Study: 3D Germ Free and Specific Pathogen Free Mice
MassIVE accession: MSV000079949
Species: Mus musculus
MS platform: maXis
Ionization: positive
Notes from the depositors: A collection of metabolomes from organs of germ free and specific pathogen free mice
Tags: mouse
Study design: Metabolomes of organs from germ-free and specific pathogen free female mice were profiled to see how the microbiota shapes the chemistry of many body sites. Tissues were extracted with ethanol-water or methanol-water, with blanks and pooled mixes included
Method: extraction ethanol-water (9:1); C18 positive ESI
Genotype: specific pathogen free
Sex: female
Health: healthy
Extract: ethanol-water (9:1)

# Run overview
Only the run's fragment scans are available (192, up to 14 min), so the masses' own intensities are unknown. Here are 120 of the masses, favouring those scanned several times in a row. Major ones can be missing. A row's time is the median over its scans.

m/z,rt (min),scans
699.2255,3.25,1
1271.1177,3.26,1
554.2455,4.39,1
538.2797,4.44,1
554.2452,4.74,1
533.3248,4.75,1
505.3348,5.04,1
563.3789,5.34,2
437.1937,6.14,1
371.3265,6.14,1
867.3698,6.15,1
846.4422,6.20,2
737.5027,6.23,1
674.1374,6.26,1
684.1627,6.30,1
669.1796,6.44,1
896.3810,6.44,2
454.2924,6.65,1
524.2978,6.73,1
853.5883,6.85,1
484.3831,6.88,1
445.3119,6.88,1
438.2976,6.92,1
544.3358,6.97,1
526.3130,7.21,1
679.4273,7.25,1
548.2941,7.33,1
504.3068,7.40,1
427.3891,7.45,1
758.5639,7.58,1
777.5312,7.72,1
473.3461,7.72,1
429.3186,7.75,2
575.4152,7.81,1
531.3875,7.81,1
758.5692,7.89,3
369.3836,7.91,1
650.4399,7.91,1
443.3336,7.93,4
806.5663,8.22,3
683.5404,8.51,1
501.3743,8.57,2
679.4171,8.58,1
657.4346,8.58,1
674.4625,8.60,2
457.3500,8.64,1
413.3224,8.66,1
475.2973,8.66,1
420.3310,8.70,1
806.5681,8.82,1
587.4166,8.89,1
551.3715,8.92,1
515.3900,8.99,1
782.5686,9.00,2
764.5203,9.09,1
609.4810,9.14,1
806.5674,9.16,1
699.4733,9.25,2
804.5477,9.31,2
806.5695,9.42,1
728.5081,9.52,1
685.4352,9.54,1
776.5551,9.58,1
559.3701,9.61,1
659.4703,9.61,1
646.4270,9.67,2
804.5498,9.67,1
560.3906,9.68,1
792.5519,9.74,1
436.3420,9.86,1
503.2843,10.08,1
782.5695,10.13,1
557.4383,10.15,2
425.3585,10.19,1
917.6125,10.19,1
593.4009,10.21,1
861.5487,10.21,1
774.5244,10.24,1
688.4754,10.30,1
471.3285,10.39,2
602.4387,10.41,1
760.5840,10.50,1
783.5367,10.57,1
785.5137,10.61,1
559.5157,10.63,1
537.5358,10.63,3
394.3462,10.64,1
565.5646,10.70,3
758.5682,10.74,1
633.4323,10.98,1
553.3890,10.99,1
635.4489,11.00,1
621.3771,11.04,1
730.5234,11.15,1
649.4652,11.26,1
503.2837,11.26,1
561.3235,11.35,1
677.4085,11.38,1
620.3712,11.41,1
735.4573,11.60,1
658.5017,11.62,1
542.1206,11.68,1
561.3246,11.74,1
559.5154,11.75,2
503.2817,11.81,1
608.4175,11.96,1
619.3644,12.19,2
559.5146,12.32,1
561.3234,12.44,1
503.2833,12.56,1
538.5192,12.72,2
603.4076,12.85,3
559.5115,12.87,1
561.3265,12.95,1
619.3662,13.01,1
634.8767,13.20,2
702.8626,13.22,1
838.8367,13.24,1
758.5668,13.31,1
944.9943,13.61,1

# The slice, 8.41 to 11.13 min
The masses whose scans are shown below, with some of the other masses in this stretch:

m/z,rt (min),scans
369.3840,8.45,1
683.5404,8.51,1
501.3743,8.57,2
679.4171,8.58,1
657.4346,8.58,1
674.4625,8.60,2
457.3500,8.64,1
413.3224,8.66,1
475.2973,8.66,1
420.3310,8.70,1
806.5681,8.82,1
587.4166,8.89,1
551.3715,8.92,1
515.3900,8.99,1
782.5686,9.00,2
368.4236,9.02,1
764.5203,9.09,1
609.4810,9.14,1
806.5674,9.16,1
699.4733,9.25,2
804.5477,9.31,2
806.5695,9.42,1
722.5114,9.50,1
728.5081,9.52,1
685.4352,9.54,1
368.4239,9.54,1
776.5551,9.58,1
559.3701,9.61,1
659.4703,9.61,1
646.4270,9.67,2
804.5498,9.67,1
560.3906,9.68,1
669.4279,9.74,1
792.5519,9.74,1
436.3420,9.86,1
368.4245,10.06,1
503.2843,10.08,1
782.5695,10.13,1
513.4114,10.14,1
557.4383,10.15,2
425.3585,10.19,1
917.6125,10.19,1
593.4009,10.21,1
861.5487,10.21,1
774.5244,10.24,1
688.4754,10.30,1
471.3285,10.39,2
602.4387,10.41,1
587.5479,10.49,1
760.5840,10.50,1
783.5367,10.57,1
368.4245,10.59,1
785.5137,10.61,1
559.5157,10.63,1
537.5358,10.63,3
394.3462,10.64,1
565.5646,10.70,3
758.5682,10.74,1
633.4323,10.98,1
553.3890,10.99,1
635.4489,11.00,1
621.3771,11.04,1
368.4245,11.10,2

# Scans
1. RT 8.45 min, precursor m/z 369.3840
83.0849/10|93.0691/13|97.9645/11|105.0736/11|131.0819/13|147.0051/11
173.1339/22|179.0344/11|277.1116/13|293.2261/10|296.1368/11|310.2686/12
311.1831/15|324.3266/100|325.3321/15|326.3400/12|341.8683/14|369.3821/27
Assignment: Ion C23H49N2O+, likely [M+H]+ of C23H48N2O; structure open.

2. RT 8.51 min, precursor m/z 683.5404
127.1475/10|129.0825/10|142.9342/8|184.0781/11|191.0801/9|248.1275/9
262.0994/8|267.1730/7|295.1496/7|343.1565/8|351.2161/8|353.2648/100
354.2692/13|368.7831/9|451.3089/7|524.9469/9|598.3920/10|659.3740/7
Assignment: Best ion formula, uncertain: C38H76NaO8+. A better scan would help confirm this. (p = 0.80).
Annotated peaks: m/z 127.1475 C9H19+; m/z 353.2648 C19H38NaO4+

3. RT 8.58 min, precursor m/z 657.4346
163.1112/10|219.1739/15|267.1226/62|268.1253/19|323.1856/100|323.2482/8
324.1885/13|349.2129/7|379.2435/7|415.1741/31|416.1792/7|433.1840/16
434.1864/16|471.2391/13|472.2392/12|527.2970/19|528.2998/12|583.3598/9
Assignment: Tentatively CC(C)(C)c1cc(CCC(=O)OCC(CO)(CO)COC(=O)CCc2cc(C(C)(C)C)c(O)c(C(C)(C)C)c2)cc(C(C)(C)C)c1O (C39H60O8, [M+H]+). (p = 0.62).
Annotated peaks: m/z 163.1112 C11H15O+; m/z 219.1739 C15H23O+; m/z 267.1226 C14H19O5+; m/z 323.1856 C18H27O5+; m/z 415.1741 C23H27O7+; m/z 433.1840 C23H29O8+; m/z 471.2391 C27H35O7+; m/z 527.2970 C31H43O7+; m/z 583.3598 C35H51O7+ (loss of C4H10O)
Possible structures for C39H60O8 [M+H]+ (probability): CC(C)(C)c1cc(CCC(=O)OCC(CO)(CO)COC(=O)CCc2cc(C(C)(C)C)c(O)c(C(C)(C)C)c2)cc(C(C)(C)C)c1O, p=0.62; CC(C)(C)c1cc(CCC(=O)OCC(C)(COC(=O)CCc2cc(C(C)(C)C)c(O)c(C(C)(C)C)c2)C(O)O)cc(C(C)(C)C)c1O, p=0.07; none of these, p=0.31

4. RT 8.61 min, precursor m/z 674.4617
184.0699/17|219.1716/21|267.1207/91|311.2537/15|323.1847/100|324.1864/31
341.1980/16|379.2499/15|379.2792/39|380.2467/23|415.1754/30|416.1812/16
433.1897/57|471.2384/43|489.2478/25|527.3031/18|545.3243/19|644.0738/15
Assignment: Appears at about the same time as scan 3, and together they fit one molecule, C39H60O8, as [M+H]+ there and [M+NH4]+ here. That would make the ion C39H64NO8+.

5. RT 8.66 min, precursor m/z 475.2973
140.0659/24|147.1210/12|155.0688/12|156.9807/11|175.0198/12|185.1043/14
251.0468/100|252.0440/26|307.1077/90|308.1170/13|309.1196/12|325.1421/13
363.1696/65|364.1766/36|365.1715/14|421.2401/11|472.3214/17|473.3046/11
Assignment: Best ion formula, uncertain: C28H44O4P+.

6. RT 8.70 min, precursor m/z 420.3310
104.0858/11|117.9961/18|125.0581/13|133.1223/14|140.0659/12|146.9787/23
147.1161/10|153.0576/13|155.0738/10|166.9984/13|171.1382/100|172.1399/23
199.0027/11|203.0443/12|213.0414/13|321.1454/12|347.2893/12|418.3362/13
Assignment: Composition C22H46NO6+; not identified further. A better scan would help confirm this.

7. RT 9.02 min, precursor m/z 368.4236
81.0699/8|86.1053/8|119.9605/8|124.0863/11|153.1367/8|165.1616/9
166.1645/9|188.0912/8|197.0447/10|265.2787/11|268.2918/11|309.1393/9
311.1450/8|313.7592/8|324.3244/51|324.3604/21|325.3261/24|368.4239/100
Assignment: Best ion formula, uncertain: C25H54N+. A better scan would help confirm this.

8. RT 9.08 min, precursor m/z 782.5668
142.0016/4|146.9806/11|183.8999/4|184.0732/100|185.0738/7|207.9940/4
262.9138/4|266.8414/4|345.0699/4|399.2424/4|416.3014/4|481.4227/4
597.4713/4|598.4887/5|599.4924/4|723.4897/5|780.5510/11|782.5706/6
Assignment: Probably PC 36:4, C44H80NO8P, as [M+H]+. (p = 0.88).
Annotated peaks: m/z 184.0732 C5H15NO4P+; m/z 782.5706 precursor

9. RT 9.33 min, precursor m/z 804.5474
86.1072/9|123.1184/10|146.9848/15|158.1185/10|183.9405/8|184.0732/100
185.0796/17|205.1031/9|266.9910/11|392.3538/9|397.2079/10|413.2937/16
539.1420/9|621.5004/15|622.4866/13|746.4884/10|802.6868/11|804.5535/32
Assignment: Probably PC 38:7, C46H78NO8P, as [M+H]+. A better scan would help confirm this. (p = 0.73).
Annotated peaks: m/z 146.9848 C4H4O4P+; m/z 158.1185 C8H16NO2+; m/z 184.0732 C5H15NO4P+; m/z 392.3538 C25H46NO2+; m/z 413.2937 C26H39NO3+•

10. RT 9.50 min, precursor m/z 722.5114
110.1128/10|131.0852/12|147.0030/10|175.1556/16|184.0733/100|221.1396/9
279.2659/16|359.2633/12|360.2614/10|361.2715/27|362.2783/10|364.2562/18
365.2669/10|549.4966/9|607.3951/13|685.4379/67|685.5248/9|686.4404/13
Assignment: Best ion formula, uncertain: C41H73NO7P+. A better scan would help confirm this.

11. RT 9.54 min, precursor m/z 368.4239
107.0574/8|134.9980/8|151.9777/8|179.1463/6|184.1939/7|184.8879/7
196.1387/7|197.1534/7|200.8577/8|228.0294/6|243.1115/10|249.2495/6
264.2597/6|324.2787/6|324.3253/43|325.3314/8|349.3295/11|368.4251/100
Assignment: Best ion formula, uncertain: C25H54N+. A better scan would help confirm this.

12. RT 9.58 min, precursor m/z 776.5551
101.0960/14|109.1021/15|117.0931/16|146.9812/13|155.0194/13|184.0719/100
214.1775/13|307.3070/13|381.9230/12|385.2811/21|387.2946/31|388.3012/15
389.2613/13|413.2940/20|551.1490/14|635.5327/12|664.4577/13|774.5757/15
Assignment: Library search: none. No confident formula. Small ions: 109.1021 C8H13+.

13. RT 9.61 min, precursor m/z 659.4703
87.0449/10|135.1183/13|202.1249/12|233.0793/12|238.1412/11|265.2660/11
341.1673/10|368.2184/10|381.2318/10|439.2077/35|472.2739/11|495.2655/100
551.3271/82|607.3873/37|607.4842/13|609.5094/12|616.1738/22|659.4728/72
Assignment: Best ion formula, uncertain: C34H68NaO10+. Another ion of the same compound would help confirm this. Much of the strong signal is not assigned to this ion.

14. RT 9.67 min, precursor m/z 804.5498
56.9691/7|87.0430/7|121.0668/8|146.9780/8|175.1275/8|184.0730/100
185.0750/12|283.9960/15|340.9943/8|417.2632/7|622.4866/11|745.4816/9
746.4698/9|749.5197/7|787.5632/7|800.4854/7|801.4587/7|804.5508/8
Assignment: A weak lead: PC 38:7, C46H78NO8P, [M+H]+. (p = 0.59).
Annotated peaks: m/z 184.0730 C5H15NO4P+; m/z 283.9960 C10H7NO7P+; m/z 745.4816 C43H70O8P+ (loss of C3H9N); m/z 804.5508 precursor

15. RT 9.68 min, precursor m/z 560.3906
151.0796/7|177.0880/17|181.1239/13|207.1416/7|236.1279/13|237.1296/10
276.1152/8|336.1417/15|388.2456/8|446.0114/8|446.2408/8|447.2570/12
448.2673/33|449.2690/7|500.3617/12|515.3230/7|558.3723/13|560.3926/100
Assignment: Best ion formula, uncertain: C31H55NNaO6+. A better scan would help confirm this.

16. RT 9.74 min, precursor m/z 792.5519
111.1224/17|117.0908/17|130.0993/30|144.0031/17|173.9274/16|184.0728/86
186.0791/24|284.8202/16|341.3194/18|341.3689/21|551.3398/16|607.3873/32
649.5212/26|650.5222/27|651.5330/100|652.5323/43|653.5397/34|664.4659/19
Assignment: Best ion formula, uncertain: C45H79NO8P+.

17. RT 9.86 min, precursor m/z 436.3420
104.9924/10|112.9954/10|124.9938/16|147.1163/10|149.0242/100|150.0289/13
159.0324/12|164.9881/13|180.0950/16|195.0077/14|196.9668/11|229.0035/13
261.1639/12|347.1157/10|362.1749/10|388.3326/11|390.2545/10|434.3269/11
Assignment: Best ion formula, uncertain: C26H46NO4+.

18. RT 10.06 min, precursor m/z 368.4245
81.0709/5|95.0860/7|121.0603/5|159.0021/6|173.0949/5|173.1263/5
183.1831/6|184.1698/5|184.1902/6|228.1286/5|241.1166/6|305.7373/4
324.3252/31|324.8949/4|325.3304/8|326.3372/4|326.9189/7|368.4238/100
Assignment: Best ion formula, uncertain: C25H54N+.

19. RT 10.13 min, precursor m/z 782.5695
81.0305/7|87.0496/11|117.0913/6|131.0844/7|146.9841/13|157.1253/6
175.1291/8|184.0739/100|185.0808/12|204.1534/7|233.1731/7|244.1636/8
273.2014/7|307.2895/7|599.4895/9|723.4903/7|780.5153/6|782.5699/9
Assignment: Ion C44H81NO8P+, likely [M+H]+ of C44H80NO8P; structure open. (p = 0.74). Class: Glycerophospholipids.
Annotated peaks: m/z 117.0913 C6H13O2+; m/z 146.9841 C4H4O4P+; m/z 184.0739 C5H15NO4P+; m/z 185.0808 C9H13O4+; m/z 782.5699 precursor

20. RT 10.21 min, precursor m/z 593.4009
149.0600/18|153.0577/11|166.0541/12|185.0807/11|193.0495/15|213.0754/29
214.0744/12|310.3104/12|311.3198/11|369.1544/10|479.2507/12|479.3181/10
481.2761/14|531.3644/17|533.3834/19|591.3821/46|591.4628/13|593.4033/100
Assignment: Best ion formula, uncertain: C32H58NaO8+. A better scan would help confirm this.

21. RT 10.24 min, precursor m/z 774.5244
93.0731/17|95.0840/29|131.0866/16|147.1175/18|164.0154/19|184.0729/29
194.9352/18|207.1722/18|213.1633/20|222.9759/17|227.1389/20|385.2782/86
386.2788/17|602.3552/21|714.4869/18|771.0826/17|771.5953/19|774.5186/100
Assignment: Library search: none. No confident formula. Small ions: 147.1175 C11H15+.

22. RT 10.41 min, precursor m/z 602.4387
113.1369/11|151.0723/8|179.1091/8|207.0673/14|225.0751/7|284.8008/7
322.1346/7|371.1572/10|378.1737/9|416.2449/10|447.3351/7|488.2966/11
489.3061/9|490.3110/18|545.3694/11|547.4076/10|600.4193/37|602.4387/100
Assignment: Best ion formula, uncertain: C34H61NNaO6+. A better scan would help confirm this.

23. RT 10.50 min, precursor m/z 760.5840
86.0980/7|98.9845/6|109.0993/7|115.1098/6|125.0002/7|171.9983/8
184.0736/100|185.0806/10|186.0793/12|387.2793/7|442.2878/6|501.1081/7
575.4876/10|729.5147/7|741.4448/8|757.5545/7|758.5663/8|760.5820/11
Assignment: Ion C42H83NO8P+, likely [M+H]+ of C42H82NO8P; structure open. (p = 0.90).
Annotated peaks: m/z 98.9845 H4O4P+; m/z 125.0002 C2H6O4P+; m/z 184.0736 C5H15NO4P+; m/z 185.0806 C9H13O4+; m/z 760.5820 precursor

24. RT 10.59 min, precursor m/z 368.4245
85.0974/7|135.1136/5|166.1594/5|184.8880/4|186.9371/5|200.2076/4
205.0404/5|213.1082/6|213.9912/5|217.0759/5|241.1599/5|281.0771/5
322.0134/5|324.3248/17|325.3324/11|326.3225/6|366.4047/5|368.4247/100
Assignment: Best ion formula, uncertain: C25H54N+. A better scan would help confirm this.

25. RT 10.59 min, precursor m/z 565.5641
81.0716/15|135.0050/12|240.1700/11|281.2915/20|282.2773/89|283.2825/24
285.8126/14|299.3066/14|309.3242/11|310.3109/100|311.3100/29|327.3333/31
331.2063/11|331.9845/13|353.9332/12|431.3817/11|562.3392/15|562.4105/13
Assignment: Best ion formula, uncertain: C36H73N2O2+.

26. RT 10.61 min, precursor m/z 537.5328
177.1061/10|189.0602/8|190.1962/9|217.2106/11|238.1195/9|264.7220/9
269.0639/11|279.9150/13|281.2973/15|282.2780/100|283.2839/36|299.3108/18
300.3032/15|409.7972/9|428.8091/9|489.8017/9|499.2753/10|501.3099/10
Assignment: Best ion formula, uncertain: C34H69N2O2+. (p = 0.57).
Annotated peaks: m/z 282.2780 C18H36NO+
Possible structures for C34H68N2O2 [M+H]+ (probability): N-[2-(hexadecanoylamino)ethyl]hexadecanamide, CCCCCCCCCCCCCCCC(=O)NCCNC(=O)CCCCCCCCCCCCCCC, p=0.20; 2-hexyl-N-[2-(2-hexyldecanoylamino)ethyl]decanamide, CCCCCCCCC(CCCCCC)C(=O)NCCNC(=O)C(CCCCCC)CCCCCCCC, p=0.05; none of these, p=0.75

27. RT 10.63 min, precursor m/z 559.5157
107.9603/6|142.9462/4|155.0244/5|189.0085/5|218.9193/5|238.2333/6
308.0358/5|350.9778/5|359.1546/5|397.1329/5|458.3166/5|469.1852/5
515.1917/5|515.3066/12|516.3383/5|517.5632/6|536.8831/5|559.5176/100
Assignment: Best ion formula, uncertain: C34H68N2NaO2+. Another ion of the same compound would help confirm this.

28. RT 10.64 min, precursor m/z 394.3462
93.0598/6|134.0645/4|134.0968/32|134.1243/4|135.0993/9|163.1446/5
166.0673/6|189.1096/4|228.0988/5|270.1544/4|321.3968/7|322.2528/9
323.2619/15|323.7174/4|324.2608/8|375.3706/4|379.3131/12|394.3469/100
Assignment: Best ion formula, uncertain: C28H44N+.

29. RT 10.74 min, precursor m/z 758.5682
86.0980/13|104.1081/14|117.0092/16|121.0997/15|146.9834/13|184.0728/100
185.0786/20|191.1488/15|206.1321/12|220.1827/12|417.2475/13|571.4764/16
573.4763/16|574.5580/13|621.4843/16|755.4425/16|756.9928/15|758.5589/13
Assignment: Probably PC 34:2, C42H80NO8P, as [M+H]+.

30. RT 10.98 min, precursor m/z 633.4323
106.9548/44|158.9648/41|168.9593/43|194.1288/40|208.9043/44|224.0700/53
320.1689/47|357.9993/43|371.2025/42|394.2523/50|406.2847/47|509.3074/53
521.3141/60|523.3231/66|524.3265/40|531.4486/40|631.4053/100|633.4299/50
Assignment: Best ion formula, uncertain: C35H62NaO8+. A better scan would help confirm this. Much of the strong signal is not assigned to this ion.

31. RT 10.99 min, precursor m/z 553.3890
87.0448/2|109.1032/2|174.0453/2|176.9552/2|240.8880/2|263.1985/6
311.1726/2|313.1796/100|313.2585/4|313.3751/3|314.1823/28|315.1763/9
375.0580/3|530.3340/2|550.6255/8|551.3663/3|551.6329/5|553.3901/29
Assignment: Best ion formula, uncertain: C30H58NaO5S+. (p = 0.67).
Annotated peaks: m/z 263.1985 C15H28NaO2+; m/z 313.1796 C15H30NaO3S+; m/z 553.3901 precursor
Possible structures for C30H58O5S [M+Na]+ (probability): Didodecyl 3,3'-sulphinylbispropionate, CCCCCCCCCCCCOC(=O)CC[S+]([O-])CCC(=O)OCCCCCCCCCCCC, p=0.35; none of these, p=0.65

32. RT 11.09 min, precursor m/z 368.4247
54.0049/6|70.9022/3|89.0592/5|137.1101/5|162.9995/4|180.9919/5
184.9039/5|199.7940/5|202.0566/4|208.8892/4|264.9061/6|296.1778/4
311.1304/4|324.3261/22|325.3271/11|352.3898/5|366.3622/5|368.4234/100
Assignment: Best ion formula, uncertain: C25H54N+.

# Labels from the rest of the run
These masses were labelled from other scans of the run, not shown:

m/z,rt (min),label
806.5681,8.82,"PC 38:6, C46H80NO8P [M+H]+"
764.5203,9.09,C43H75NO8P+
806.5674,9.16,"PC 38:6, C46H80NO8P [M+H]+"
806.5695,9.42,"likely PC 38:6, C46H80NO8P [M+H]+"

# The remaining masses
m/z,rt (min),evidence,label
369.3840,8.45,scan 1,probably C23H48N2O [M+H]+
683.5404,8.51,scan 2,tentatively C38H76NaO8+
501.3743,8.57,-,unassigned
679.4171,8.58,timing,"probably [M+Na]+ of the molecule that gives 657.4346 (C39H60O8), usually a lab contaminant"
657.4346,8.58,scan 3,"tentatively CC(C)(C)c1cc(CCC(=O)OCC(CO)(CO)COC(=O)CCc2cc(C(C)(C)C)c(O)c(C(C)(C)C)c2)cc(C(C)(C)C)c1O, C39H60O8 [M+H]+, usually a lab contaminant"
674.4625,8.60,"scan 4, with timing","probably [M+NH4]+ of the molecule that gives 657.4346 (C39H60O8), usually a lab contaminant"
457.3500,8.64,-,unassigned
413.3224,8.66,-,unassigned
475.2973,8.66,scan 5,tentatively C28H44O4P+
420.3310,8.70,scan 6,probably C22H46NO6+
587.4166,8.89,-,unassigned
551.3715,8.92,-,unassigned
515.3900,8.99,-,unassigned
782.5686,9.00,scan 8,"likely PC 36:4, C44H80NO8P [M+H]+"
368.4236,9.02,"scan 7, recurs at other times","tentatively C25H54N+ (perhaps background, or a peak's tail)"
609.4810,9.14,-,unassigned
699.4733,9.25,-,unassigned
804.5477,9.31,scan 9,"likely PC 38:7, C46H78NO8P [M+H]+"
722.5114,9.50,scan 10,tentatively C41H73NO7P+
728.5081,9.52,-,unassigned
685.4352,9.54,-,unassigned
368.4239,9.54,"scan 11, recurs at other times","tentatively C25H54N+ (perhaps background, or a peak's tail)"
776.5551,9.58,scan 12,unassigned
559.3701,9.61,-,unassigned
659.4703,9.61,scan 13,tentatively C34H68NaO10+ (the spectrum may be mixed)
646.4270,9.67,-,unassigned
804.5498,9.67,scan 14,"tentatively PC 38:7, C46H78NO8P [M+H]+"
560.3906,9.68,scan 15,tentatively C31H55NNaO6+
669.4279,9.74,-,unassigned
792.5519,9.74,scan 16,tentatively C45H79NO8P+
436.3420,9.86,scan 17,tentatively C26H46NO4+
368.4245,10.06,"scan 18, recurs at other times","tentatively C25H54N+ (perhaps background, or a peak's tail)"
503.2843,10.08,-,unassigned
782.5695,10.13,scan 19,probably C44H80NO8P [M+H]+
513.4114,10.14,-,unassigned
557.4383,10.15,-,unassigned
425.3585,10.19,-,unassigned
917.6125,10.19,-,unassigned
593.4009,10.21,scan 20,tentatively C32H58NaO8+
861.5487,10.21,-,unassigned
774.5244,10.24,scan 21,unassigned
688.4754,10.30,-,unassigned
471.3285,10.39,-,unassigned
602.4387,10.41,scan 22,tentatively C34H61NNaO6+
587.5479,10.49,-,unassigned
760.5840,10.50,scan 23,probably C42H82NO8P [M+H]+
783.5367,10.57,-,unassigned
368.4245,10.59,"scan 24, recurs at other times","tentatively C25H54N+ (perhaps background, or a peak's tail)"
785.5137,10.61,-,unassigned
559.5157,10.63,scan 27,tentatively C34H68N2NaO2+
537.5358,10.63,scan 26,tentatively C34H69N2O2+
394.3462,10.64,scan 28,tentatively C28H44N+
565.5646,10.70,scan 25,tentatively C36H73N2O2+
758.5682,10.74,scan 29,"likely PC 34:2, C42H80NO8P [M+H]+"
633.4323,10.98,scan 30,tentatively C35H62NaO8+ (the spectrum may be mixed)
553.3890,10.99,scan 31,tentatively C30H58NaO5S+
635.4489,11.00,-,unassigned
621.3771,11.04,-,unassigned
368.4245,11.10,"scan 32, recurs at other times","tentatively C25H54N+ (perhaps background, or a peak's tail)"

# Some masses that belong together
- At 8.58 min, 3 masses probably come from one molecule, tentatively CC(C)(C)c1cc(CCC(=O)OCC(CO)(CO)COC(=O)CCc2cc(C(C)(C)C)c(O)c(C(C)(C)C)c2)cc(C(C)(C)C)c1O (C39H60O8), usually a lab contaminant: 657.4346 [M+H]+, 679.4171 [M+Na]+ and 674.4625 [M+NH4]+.